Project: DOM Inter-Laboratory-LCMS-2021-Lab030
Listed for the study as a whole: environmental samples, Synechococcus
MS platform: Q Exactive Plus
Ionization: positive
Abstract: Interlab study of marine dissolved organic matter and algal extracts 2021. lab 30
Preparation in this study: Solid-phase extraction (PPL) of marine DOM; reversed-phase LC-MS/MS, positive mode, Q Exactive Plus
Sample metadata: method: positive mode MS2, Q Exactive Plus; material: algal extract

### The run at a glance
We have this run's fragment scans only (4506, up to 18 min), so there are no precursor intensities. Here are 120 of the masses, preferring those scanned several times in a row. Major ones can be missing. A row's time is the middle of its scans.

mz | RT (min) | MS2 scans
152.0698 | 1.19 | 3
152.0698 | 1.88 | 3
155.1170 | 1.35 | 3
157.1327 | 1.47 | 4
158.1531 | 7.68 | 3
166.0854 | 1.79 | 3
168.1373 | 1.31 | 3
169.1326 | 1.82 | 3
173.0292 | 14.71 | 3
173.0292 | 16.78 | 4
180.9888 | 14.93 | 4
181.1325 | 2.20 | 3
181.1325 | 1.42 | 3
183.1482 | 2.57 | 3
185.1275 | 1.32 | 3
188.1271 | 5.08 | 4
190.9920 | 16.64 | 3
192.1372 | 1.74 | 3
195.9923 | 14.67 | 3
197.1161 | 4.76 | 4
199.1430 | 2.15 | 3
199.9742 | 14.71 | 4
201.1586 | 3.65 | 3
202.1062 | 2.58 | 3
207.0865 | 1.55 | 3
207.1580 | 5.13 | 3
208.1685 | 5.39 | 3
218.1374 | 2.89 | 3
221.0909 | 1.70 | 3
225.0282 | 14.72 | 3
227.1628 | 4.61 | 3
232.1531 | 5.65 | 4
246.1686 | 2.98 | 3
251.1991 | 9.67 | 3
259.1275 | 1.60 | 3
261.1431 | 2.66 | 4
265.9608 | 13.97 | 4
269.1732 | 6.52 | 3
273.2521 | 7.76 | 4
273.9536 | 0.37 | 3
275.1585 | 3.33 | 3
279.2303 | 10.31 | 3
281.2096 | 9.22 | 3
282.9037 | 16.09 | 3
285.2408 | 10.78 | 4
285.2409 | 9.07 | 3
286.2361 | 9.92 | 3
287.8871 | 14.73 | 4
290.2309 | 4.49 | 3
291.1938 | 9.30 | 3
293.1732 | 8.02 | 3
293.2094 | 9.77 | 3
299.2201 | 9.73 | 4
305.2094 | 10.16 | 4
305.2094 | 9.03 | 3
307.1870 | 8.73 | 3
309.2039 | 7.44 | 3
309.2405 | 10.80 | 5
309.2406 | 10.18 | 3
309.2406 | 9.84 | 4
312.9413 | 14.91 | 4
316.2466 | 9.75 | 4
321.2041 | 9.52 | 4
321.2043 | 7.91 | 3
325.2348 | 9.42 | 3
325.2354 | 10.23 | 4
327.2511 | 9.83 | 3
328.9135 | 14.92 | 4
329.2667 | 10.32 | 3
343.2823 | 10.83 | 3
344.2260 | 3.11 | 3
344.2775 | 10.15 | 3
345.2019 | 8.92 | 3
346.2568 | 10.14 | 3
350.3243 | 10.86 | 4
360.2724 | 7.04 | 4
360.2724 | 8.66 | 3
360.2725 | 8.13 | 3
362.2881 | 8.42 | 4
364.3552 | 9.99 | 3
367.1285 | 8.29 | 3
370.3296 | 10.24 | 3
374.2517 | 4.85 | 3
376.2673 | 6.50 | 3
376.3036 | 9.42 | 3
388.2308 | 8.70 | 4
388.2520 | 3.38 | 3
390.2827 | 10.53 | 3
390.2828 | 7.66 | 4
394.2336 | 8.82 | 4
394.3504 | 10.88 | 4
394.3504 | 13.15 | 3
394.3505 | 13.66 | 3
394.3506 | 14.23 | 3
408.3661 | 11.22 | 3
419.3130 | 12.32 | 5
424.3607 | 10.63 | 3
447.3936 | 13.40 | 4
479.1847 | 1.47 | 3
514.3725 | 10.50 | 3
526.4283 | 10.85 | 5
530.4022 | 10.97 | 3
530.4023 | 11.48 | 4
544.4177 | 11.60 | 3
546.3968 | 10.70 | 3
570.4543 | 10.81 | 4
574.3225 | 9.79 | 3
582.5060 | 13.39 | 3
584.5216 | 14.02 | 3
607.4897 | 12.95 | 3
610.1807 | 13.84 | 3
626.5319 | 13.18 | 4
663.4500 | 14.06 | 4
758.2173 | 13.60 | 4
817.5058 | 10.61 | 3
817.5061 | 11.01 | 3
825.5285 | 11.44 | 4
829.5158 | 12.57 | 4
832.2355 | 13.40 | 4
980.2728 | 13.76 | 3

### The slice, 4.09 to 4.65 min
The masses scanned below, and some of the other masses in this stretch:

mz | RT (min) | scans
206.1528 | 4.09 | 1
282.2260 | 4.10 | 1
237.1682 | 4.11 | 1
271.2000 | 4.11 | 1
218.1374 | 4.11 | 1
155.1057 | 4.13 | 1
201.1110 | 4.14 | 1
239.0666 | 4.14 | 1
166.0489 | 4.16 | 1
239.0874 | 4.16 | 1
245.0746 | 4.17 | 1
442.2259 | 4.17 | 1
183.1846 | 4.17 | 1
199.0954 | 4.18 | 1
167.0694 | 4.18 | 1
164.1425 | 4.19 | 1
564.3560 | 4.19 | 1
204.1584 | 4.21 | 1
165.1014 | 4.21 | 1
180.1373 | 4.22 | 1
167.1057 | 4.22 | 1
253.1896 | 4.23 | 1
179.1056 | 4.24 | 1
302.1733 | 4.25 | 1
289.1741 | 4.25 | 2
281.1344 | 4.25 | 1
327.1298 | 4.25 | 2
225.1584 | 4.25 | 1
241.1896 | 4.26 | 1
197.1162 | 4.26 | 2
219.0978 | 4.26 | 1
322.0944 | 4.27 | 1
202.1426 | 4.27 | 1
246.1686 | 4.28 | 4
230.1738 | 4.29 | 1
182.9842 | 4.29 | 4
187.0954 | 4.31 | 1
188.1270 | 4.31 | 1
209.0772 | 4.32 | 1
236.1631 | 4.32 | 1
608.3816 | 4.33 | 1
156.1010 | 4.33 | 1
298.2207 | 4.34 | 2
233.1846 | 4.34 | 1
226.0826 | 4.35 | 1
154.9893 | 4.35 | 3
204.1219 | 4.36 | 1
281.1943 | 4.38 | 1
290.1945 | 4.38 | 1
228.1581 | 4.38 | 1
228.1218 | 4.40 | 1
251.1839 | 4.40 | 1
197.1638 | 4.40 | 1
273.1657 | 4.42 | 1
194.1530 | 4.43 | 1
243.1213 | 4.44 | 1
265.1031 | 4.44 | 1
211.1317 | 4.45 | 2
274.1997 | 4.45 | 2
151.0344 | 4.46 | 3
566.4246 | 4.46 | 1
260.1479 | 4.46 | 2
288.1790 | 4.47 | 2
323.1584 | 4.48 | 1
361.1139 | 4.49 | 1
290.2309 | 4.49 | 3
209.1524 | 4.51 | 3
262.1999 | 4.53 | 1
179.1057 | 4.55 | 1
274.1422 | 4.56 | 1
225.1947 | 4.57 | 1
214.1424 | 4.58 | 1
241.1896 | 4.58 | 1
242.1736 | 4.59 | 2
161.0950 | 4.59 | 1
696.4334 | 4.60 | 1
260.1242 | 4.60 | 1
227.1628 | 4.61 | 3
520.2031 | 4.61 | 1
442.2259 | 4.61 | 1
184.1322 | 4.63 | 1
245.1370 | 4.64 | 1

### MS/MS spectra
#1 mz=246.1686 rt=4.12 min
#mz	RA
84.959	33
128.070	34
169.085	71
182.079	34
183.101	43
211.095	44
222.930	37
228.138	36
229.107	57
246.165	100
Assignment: Best ion formula, uncertain: C12H24NO4+.

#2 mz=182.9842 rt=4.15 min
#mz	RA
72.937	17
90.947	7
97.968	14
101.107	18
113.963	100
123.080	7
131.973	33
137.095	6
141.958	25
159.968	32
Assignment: Reads as inorganic or metal-containing ion.

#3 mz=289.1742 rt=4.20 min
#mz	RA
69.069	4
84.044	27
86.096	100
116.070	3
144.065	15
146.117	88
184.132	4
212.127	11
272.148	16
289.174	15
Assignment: Likely formula C13H24N2O5 ([M+H]+, ion C13H25N2O5+). Likely class: Carboxylic acids and derivatives.
Peak assignments: 69.069 C5H9+ | 84.044 C4H6NO+ | 86.096 C5H12N+ | 144.065 C6H10NO3+ | 146.117 C7H16NO2+ | 212.127 C11H18NO3+ (loss of C2H7NO2) | 272.148 C13H22NO5+ (loss of NH3) | 289.174 C13H25N2O5+ precursor
Ranked candidates for C13H24N2O5 [M+H]+: COC(=O)C(N)CCC(=O)NC(CC(C)C)C(=O)OC (in silico), p=0.13 | something else, p=0.87

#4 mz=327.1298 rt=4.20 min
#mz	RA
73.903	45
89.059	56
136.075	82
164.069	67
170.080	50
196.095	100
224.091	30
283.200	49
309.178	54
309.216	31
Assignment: Comes out with scan 3, and the two masses fit one molecule, C13H24N2O5, as [M+H]+ there and [M+K]+ here. So this ion is probably C13H24KN2O5+.
Peak assignments: 89.059 C4H9O2+ | 136.075 C8H10NO+ | 164.069 C9H10NO2+ | 170.080 C8H12NO3+ | 196.095 C10H14NO3+ | 224.091 C11H14NO4+

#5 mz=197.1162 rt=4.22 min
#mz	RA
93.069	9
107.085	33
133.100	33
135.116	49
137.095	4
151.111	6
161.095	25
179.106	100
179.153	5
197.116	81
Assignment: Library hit: Loliolide; C11H16O3; [M+H]+; CC1(C)CC(O)CC2(C)OC(=O)C=C12. Belongs to Organoheterocyclic compounds > Benzofurans.
Peak assignments: 93.069 C7H9+ | 107.085 C8H11+ (loss of C3H6O3) | 133.100 C10H13+ (loss of CH2O2 + H2O) | 135.116 C10H15+ (loss of CH2O3) | 137.095 C9H13O+ (loss of C2H4O2) | 151.111 C10H15O+ (loss of CH2O2) | 161.095 C11H13O+ (loss of 2 H2O) | 179.106 C11H15O2+ (loss of H2O) | 197.116 C11H17O3+ precursor

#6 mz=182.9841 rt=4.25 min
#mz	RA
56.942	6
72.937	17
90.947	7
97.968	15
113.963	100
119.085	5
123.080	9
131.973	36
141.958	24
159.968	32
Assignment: Reads as inorganic or metal-containing ion.

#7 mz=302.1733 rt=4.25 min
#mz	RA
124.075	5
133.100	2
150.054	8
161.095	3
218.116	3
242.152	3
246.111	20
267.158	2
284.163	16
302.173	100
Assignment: Likely formula C18H23NO3 ([M+H]+, ion C18H24NO3+).
Peak assignments: 124.075 C7H10NO+ | 133.100 C10H13+ | 150.054 C8H8NO2+ | 161.095 C11H13O+ | 218.116 C13H16NO2+ (loss of C5H8O) | 242.152 C16H20NO+ (loss of C2H4O2) | 246.111 C14H16NO3+ (loss of C4H8) | 284.163 C18H22NO2+ (loss of H2O) | 302.173 C18H24NO3+ precursor

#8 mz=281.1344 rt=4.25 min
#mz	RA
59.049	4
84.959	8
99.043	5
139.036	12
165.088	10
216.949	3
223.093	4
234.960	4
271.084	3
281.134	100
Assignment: Likely formula C13H22O5 ([M+Na]+, ion C13H22NaO5+). Another ion of the same compound would help confirm this.
Peak assignments: 59.049 C3H7O+ | 99.043 C5H7O2+ | 139.036 C5H8NaO3+ | 165.088 C8H14NaO2+ | 223.093 C10H16NaO4+ (loss of C3H6O) | 281.134 C13H22NaO5+ precursor

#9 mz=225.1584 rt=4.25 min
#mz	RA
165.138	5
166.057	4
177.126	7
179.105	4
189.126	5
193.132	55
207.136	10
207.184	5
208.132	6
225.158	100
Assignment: Precursor loses NH3 to 208.132, CH4O to 193.132. Candidate ion formulas, none certain: C12H21N2O2+ 0.88. Assuming C12H21N2O2+: peaks explained: 208.132 C12H18NO2+, 193.132 C11H17N2O+, 179.105 C11H15O2+, 165.138 C10H17N2+.

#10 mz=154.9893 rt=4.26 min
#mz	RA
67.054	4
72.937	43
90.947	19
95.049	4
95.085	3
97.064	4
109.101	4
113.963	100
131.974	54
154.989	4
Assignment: Reads as inorganic or metal-containing ion.

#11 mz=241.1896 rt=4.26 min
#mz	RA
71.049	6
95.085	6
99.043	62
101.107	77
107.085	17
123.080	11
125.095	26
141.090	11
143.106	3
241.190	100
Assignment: Best ion formula, uncertain: C13H25N2O2+.
Peak assignments: 71.049 C4H7O+ | 95.085 C7H11+ | 99.043 C5H7O2+ | 101.107 C5H13N2+ | 107.085 C8H11+ | 123.080 C8H11O+ | 125.095 C8H13O+ | 141.090 C8H13O2+ | 241.190 C13H25N2O2+ precursor

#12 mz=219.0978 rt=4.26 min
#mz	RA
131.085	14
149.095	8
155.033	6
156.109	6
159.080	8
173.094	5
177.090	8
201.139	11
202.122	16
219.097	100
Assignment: Appears at about the same time as scan 5, and the two masses fit one molecule, C11H16O3, as [M+H]+ there and [M+Na]+ here. So this ion is probably C11H16NaO3+.
Peak assignments: 131.085 C10H11+ | 149.095 C10H13O+ (loss of CH3NaO2) | 159.080 C11H11O+ | 177.090 C11H13O2+ | 219.097 C11H16NaO3+ precursor

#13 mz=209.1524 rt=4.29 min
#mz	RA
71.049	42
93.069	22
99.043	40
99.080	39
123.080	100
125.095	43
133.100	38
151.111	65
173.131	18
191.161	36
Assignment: Ion formula C13H21O2+; adduct and structure open.
Peak assignments: 71.049 C4H7O+ | 93.069 C7H9+ | 99.043 C5H7O2+ | 99.080 C6H11O+ | 123.080 C8H11O+ (loss of C5H10O) | 125.095 C8H13O+ (loss of C5H8O) | 133.100 C10H13+ (loss of C3H8O2) | 151.111 C10H15O+ (loss of C3H6O) | 173.131 C13H17+ (loss of 2 H2O)

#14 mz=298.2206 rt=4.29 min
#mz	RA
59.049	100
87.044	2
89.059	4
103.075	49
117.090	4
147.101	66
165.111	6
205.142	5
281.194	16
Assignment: Likely formula C13H28O6 ([M+NH4]+, ion C13H32NO6+). Likely class: Organooxygen compounds.
Peak assignments: 59.049 C3H7O+ | 103.075 C5H11O2+ | 147.101 C7H15O3+ | 165.111 C7H17O4+ | 205.142 C10H21O4+ | 281.194 C13H29O6+ (loss of NH3)
Ranked candidates for C13H28O6 [M+NH4]+: COCCOCCCOCCOCCOCCOC (in silico), p=0.09 | OCCCOCCCOCCCOCCOCCO (in silico), p=0.03 | something else, p=0.88

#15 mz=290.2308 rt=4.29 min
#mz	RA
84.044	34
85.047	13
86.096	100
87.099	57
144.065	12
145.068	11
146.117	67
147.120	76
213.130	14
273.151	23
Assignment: Best ion formula, uncertain: C15H32NO4+.
Peak assignments: 84.044 C4H6NO+ | 86.096 C5H12N+ | 144.065 C6H10NO3+ | 146.117 C7H16NO2+

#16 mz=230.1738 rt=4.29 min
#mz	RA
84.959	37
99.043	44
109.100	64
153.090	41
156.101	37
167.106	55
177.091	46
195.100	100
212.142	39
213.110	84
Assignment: Best ion formula, uncertain: C12H24NO3+.

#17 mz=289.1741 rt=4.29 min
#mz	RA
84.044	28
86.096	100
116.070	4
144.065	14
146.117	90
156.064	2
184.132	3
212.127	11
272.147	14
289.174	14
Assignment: Likely formula C13H24N2O5 ([M+H]+, ion C13H25N2O5+). Likely class: Carboxylic acids and derivatives.
Peak assignments: 84.044 C4H6NO+ | 86.096 C5H12N+ | 144.065 C6H10NO3+ | 146.117 C7H16NO2+ | 212.127 C11H18NO3+ (loss of C2H7NO2) | 272.147 C13H22NO5+ (loss of NH3) | 289.174 C13H25N2O5+ precursor
Ranked candidates for C13H24N2O5 [M+H]+: COC(=O)C(N)CCC(=O)NC(CC(C)C)C(=O)OC (in silico), p=0.13 | something else, p=0.87

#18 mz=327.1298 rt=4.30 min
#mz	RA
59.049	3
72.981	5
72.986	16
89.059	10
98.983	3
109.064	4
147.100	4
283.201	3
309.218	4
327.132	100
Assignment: Appears at about the same time as scan 3, and the two masses fit one molecule, C13H24N2O5, as [M+H]+ there and [M+K]+ here. Without that clue: By mass alone: 147.100 C7H15O3+, 109.064 C7H9O+, 89.059 C4H9O2+, 59.049 C3H7O+. Commonly read as 89.059 (polyethylene glycol unit), though other structures fit.

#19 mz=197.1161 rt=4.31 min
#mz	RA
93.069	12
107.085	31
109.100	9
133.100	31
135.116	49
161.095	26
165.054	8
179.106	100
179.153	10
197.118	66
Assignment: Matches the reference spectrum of Loliolide. Formula C11H16O3, ion [M+H]+, structure CC1(C)CC(O)CC2(C)OC(=O)C=C12. A positional isomer or stereoisomer could give the same spectrum. (Benzofurans).
Peak assignments: 93.069 C7H9+ | 107.085 C8H11+ (loss of C3H6O3) | 109.100 C8H13+ (loss of C3H4O3) | 133.100 C10H13+ (loss of CH2O2 + H2O) | 135.116 C10H15+ (loss of CH2O3) | 161.095 C11H13O+ (loss of 2 H2O) | 179.106 C11H15O2+ (loss of H2O) | 197.118 C11H17O3+ precursor

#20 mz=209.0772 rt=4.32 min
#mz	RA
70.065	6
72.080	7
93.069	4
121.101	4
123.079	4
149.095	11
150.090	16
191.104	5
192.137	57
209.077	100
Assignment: By mass alone: 123.079 C8H11O+, 93.069 C7H9+.

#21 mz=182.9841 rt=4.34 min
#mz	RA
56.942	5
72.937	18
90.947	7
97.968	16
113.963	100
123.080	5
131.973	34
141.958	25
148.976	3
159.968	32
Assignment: Reads as inorganic or metal-containing ion.

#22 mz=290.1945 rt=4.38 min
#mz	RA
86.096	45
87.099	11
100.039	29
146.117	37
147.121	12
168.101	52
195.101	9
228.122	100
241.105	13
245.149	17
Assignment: Best ion formula, uncertain: C14H28NO5+. Another ion of the same compound would help confirm this.
Peak assignments: 86.096 C5H12N+ | 100.039 C4H6NO2+ | 146.117 C7H16NO2+ | 195.101 C11H15O3+ | 228.122 C11H18NO4+

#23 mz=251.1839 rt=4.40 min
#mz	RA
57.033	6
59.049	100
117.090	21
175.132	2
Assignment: Tentatively Tetrapropylene glycol, CC(O)COC(C)COC(C)COC(C)CO (C12H26O5, [M+H]+). Likely class: Organooxygen compounds.
Peak assignments: 57.033 C3H5O+ | 59.049 C3H7O+ | 117.090 C6H13O2+
Ranked candidates for C12H26O5 [M+H]+: Tetrapropylene glycol, CC(O)COC(C)COC(C)COC(C)CO, p=0.52 | CC(O)COCC(C)OC(C)COCC(C)O, p=0.07 | 1-[2-[2-(2-hydroxypropoxy)propoxy]propoxy]propan-2-ol, CC(O)COCC(C)OCC(C)OCC(C)O, p=0.06 | 3-[3-[3-(3-hydroxypropoxy)propoxy]propoxy]propan-1-ol, OCCCOCCCOCCCOCCCO, p=0.04 | something else, p=0.31

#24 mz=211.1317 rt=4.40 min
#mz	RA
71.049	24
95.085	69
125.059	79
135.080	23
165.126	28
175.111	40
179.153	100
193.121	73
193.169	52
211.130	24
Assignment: Ion formula C12H19O3+; adduct and structure open.
Peak assignments: 71.049 C4H7O+ | 95.085 C7H11+ | 125.059 C7H9O2+ (loss of C5H10O) | 135.080 C9H11O+ (loss of C3H8O2) | 165.126 C11H17O+ (loss of CH2O2) | 175.111 C12H15O+ (loss of 2 H2O) | 193.121 C12H17O2+ (loss of H2O) | 211.130 C12H19O3+ precursor

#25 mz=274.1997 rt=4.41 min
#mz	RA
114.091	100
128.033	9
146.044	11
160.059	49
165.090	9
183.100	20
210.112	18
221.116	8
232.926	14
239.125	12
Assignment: By mass alone: 160.059 C6H10NO4+, 146.044 C5H8NO4+, 114.091 C6H12NO+.

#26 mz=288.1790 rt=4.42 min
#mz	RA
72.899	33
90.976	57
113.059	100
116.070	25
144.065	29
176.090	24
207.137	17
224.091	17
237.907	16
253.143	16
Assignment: Best ion formula, uncertain: C14H26NO5+.
Peak assignments: 113.059 C6H9O2+ | 116.070 C5H10NO2+ | 144.065 C6H10NO3+ | 176.090 C7H14NO4+ | 207.137 C13H19O2+

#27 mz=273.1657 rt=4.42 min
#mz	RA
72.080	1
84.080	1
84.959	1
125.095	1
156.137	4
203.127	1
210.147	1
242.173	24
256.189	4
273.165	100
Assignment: Elutes with scan 23, and together they fit one molecule, C12H26O5, as [M+H]+ there and [M+Na]+ here. The ion is then C12H26NaO5+.

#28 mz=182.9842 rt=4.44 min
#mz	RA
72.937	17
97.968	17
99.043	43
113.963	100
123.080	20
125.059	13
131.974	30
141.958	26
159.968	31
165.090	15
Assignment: Probably not a sample metabolite as such: iron adduct ion, FeC5H7N2O2+. This scan alone may not settle the call.

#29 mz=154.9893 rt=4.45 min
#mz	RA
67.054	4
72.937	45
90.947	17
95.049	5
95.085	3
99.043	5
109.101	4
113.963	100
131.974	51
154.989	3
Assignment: Reads as inorganic or metal-containing ion.

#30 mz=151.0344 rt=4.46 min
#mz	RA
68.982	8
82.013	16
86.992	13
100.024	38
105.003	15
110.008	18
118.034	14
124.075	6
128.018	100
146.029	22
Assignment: Probably not a sample metabolite as such: magnesium adduct ion, MgC5H7N2O2+.

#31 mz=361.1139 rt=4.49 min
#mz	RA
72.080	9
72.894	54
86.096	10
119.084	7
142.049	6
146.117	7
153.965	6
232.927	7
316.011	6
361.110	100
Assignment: By mass alone: 146.117 C7H16NO2+, 142.049 C6H8NO3+, 86.096 C5H12N+, 72.080 C4H10N+. Commonly read as 86.096 (leucine or isoleucine immonium), though other structures fit.

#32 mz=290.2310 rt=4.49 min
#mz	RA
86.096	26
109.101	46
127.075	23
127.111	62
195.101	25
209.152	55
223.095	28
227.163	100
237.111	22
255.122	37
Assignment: Best ion formula, uncertain: C15H32NO4+.
Peak assignments: 86.096 C5H12N+ | 109.101 C8H13+ | 127.075 C7H11O2+ | 127.111 C8H15O+ | 209.152 C13H21O2+ | 227.163 C13H23O3+

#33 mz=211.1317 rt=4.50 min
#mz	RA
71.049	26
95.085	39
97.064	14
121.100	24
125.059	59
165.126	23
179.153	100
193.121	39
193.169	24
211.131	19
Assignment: Ion formula C12H19O3+; adduct and structure open.
Peak assignments: 71.049 C4H7O+ | 95.085 C7H11+ | 97.064 C6H9O+ | 121.100 C9H13+ (loss of C3H6O3) | 125.059 C7H9O2+ (loss of C5H10O) | 165.126 C11H17O+ (loss of CH2O2) | 193.121 C12H17O2+ (loss of H2O) | 211.131 C12H19O3+ precursor
Ranked candidates for C12H18O3 [M+H]+: Pestatheranone A, CCCC(=O)CCCC1=C(C)C(=O)OC1, p=0.15 | something else, p=0.85

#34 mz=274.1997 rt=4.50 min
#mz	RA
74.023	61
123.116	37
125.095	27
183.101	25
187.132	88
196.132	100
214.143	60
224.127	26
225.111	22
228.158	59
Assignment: Best ion formula, uncertain: C14H28NO4+.
Peak assignments: 74.023 C2H4NO2+ | 123.116 C9H15+ | 125.095 C8H13O+ | 187.132 C10H19O3+ (loss of C4H9NO) | 196.132 C11H18NO2+ | 214.143 C11H20NO3+ (loss of C3H8O) | 228.158 C12H22NO3+ (loss of C2H6O)

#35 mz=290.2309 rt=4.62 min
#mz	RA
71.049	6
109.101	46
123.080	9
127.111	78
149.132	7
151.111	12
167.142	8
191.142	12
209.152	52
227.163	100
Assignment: Best ion formula, uncertain: C15H32NO4+.
Peak assignments: 71.049 C4H7O+ | 109.101 C8H13+ | 123.080 C8H11O+ | 127.111 C8H15O+ | 149.132 C11H17+ | 151.111 C10H15O+ | 191.142 C13H19O+ | 209.152 C13H21O2+ | 227.163 C13H23O3+

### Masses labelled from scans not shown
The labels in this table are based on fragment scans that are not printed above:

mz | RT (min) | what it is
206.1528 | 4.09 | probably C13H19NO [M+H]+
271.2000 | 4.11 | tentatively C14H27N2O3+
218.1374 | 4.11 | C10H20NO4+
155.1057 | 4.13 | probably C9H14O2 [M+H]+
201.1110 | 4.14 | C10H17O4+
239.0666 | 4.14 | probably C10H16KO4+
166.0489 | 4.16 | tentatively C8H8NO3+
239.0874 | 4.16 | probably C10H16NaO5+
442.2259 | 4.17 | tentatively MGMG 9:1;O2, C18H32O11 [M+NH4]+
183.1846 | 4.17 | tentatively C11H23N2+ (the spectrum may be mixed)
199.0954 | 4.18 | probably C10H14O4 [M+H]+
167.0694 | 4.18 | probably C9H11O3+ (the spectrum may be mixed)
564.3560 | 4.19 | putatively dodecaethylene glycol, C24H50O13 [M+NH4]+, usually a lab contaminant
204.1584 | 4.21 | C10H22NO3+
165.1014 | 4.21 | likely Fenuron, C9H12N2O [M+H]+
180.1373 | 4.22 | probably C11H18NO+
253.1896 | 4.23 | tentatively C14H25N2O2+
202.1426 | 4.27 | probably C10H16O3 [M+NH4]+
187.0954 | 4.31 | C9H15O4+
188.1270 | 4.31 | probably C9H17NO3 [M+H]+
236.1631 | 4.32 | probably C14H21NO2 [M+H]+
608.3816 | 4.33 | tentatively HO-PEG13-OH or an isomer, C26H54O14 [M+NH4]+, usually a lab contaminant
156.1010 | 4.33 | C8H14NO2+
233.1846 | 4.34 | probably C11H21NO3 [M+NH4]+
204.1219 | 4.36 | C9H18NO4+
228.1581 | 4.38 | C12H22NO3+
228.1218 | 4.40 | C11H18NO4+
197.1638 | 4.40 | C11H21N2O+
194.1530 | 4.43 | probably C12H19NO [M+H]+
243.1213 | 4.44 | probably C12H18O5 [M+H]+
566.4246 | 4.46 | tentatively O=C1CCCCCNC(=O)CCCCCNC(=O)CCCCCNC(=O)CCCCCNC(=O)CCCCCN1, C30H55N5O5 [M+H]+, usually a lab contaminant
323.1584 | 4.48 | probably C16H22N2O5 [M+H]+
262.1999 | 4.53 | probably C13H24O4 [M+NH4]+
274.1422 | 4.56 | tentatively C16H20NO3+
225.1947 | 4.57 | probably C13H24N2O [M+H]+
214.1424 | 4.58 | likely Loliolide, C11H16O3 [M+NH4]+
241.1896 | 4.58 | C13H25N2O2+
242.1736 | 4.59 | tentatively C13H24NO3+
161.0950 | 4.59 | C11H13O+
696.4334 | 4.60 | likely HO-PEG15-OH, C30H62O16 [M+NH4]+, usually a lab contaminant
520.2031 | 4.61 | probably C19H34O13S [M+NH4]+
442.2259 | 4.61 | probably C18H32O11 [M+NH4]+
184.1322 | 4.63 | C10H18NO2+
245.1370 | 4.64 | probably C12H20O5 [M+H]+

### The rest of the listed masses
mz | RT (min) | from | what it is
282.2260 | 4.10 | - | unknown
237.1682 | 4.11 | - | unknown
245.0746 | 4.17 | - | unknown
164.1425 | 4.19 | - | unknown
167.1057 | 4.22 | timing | probably [M+H-H2O]+ of the molecule that gives 202.1426 (C10H16O3)
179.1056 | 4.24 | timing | probably [M+H-H2O]+ of the molecule that gives 197.1162 (putatively Loliolide)
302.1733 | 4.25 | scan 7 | probably C18H23NO3 [M+H]+
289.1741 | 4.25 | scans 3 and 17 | probably C13H24N2O5 [M+H]+
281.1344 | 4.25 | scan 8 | probably C13H22O5 [M+Na]+
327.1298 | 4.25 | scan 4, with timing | probably [M+K]+ of the molecule that gives 289.1741 (C13H24N2O5)
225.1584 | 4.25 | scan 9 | unknown
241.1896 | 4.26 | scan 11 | tentatively C13H25N2O2+
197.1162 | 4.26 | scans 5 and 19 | putatively Loliolide, C11H16O3 [M+H]+
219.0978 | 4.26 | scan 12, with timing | probably [M+Na]+ of the molecule that gives 197.1162 (putatively Loliolide)
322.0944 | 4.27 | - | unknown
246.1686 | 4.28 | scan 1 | tentatively C12H24NO4+
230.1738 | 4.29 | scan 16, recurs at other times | tentatively C12H24NO3+ (perhaps background, or a peak's tail)
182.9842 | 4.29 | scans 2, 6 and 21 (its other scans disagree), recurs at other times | probably an inorganic or metal-containing ion (perhaps background, or a peak's tail)
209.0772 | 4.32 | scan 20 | unknown
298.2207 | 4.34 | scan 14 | probably C13H28O6 [M+NH4]+
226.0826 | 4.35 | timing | probably [M+K]+ of the molecule that gives 188.1270 (C9H17NO3)
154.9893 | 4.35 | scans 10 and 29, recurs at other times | probably an inorganic or metal-containing ion (perhaps background, or a peak's tail)
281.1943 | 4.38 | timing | probably [M+H]+ of the molecule that gives 298.2207 (C13H28O6)
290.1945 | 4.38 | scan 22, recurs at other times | tentatively C14H28NO5+ (perhaps background, or a peak's tail)
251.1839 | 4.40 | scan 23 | tentatively Tetrapropylene glycol, C12H26O5 [M+H]+, usually a lab contaminant
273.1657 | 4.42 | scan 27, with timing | probably [M+Na]+ of the molecule that gives 251.1839 (tentatively Tetrapropylene glycol), usually a lab contaminant
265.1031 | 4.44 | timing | probably [M+Na]+ of the molecule that gives 243.1213 (C12H18O5)
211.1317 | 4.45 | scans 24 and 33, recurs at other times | C12H19O3+ (perhaps background, or a peak's tail)
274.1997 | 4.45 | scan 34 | tentatively C14H28NO4+
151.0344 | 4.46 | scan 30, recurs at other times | probably a magnesium adduct ion (perhaps background, or a peak's tail)
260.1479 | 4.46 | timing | probably [M+NH4]+ of the molecule that gives 243.1213 (C12H18O5)
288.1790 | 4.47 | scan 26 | tentatively C14H26NO5+
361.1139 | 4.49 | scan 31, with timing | probably [M+K]+ of the molecule that gives 323.1584 (C16H22N2O5)
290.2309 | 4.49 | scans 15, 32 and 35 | tentatively C15H32NO4+
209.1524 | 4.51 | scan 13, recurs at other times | C13H21O2+ (perhaps background, or a peak's tail)
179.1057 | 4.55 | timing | probably [M+H-H2O]+ of the molecule that gives 214.1424 (likely Loliolide)
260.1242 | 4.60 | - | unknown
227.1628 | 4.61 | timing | probably [M+H-H2O]+ of the molecule that gives 262.1999 (C13H24O4)

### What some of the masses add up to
- At 4.25 min, 2 masses probably come from one molecule, C13H24N2O5: 289.1741 [M+H]+ and 327.1298 [M+K]+.
- At 4.26 min, 3 masses probably come from one molecule, putatively Loliolide (C11H16O3): 197.1162 [M+H]+, 219.0978 [M+Na]+ and 179.1056 [M+H-H2O]+.
- At 4.27 min, 2 masses probably come from one molecule, C10H16O3: 202.1426 [M+NH4]+ and 167.1057 [M+H-H2O]+.
- At 4.31 min, 2 masses probably come from one molecule, C9H17NO3: 188.1270 [M+H]+ and 226.0826 [M+K]+.
- At 4.34 min, 2 masses probably come from one molecule, C13H28O6: 298.2207 [M+NH4]+ and 281.1943 [M+H]+.
- At 4.40 min, 2 masses probably come from one molecule, tentatively Tetrapropylene glycol (C12H26O5), usually a lab contaminant: 251.1839 [M+H]+ and 273.1657 [M+Na]+.
- At 4.44 min, 3 masses probably come from one molecule, C12H18O5: 243.1213 [M+H]+, 265.1031 [M+Na]+ and 260.1479 [M+NH4]+.
- At 4.48 min, 2 masses probably come from one molecule, C16H22N2O5: 323.1584 [M+H]+ and 361.1139 [M+K]+.
- At 4.53 min, 2 masses probably come from one molecule, C13H24O4: 262.1999 [M+NH4]+ and 227.1628 [M+H-H2O]+.
- At 4.58 min, 2 masses probably come from one molecule, likely Loliolide (C11H16O3): 214.1424 [M+NH4]+ and 179.1057 [M+H-H2O]+.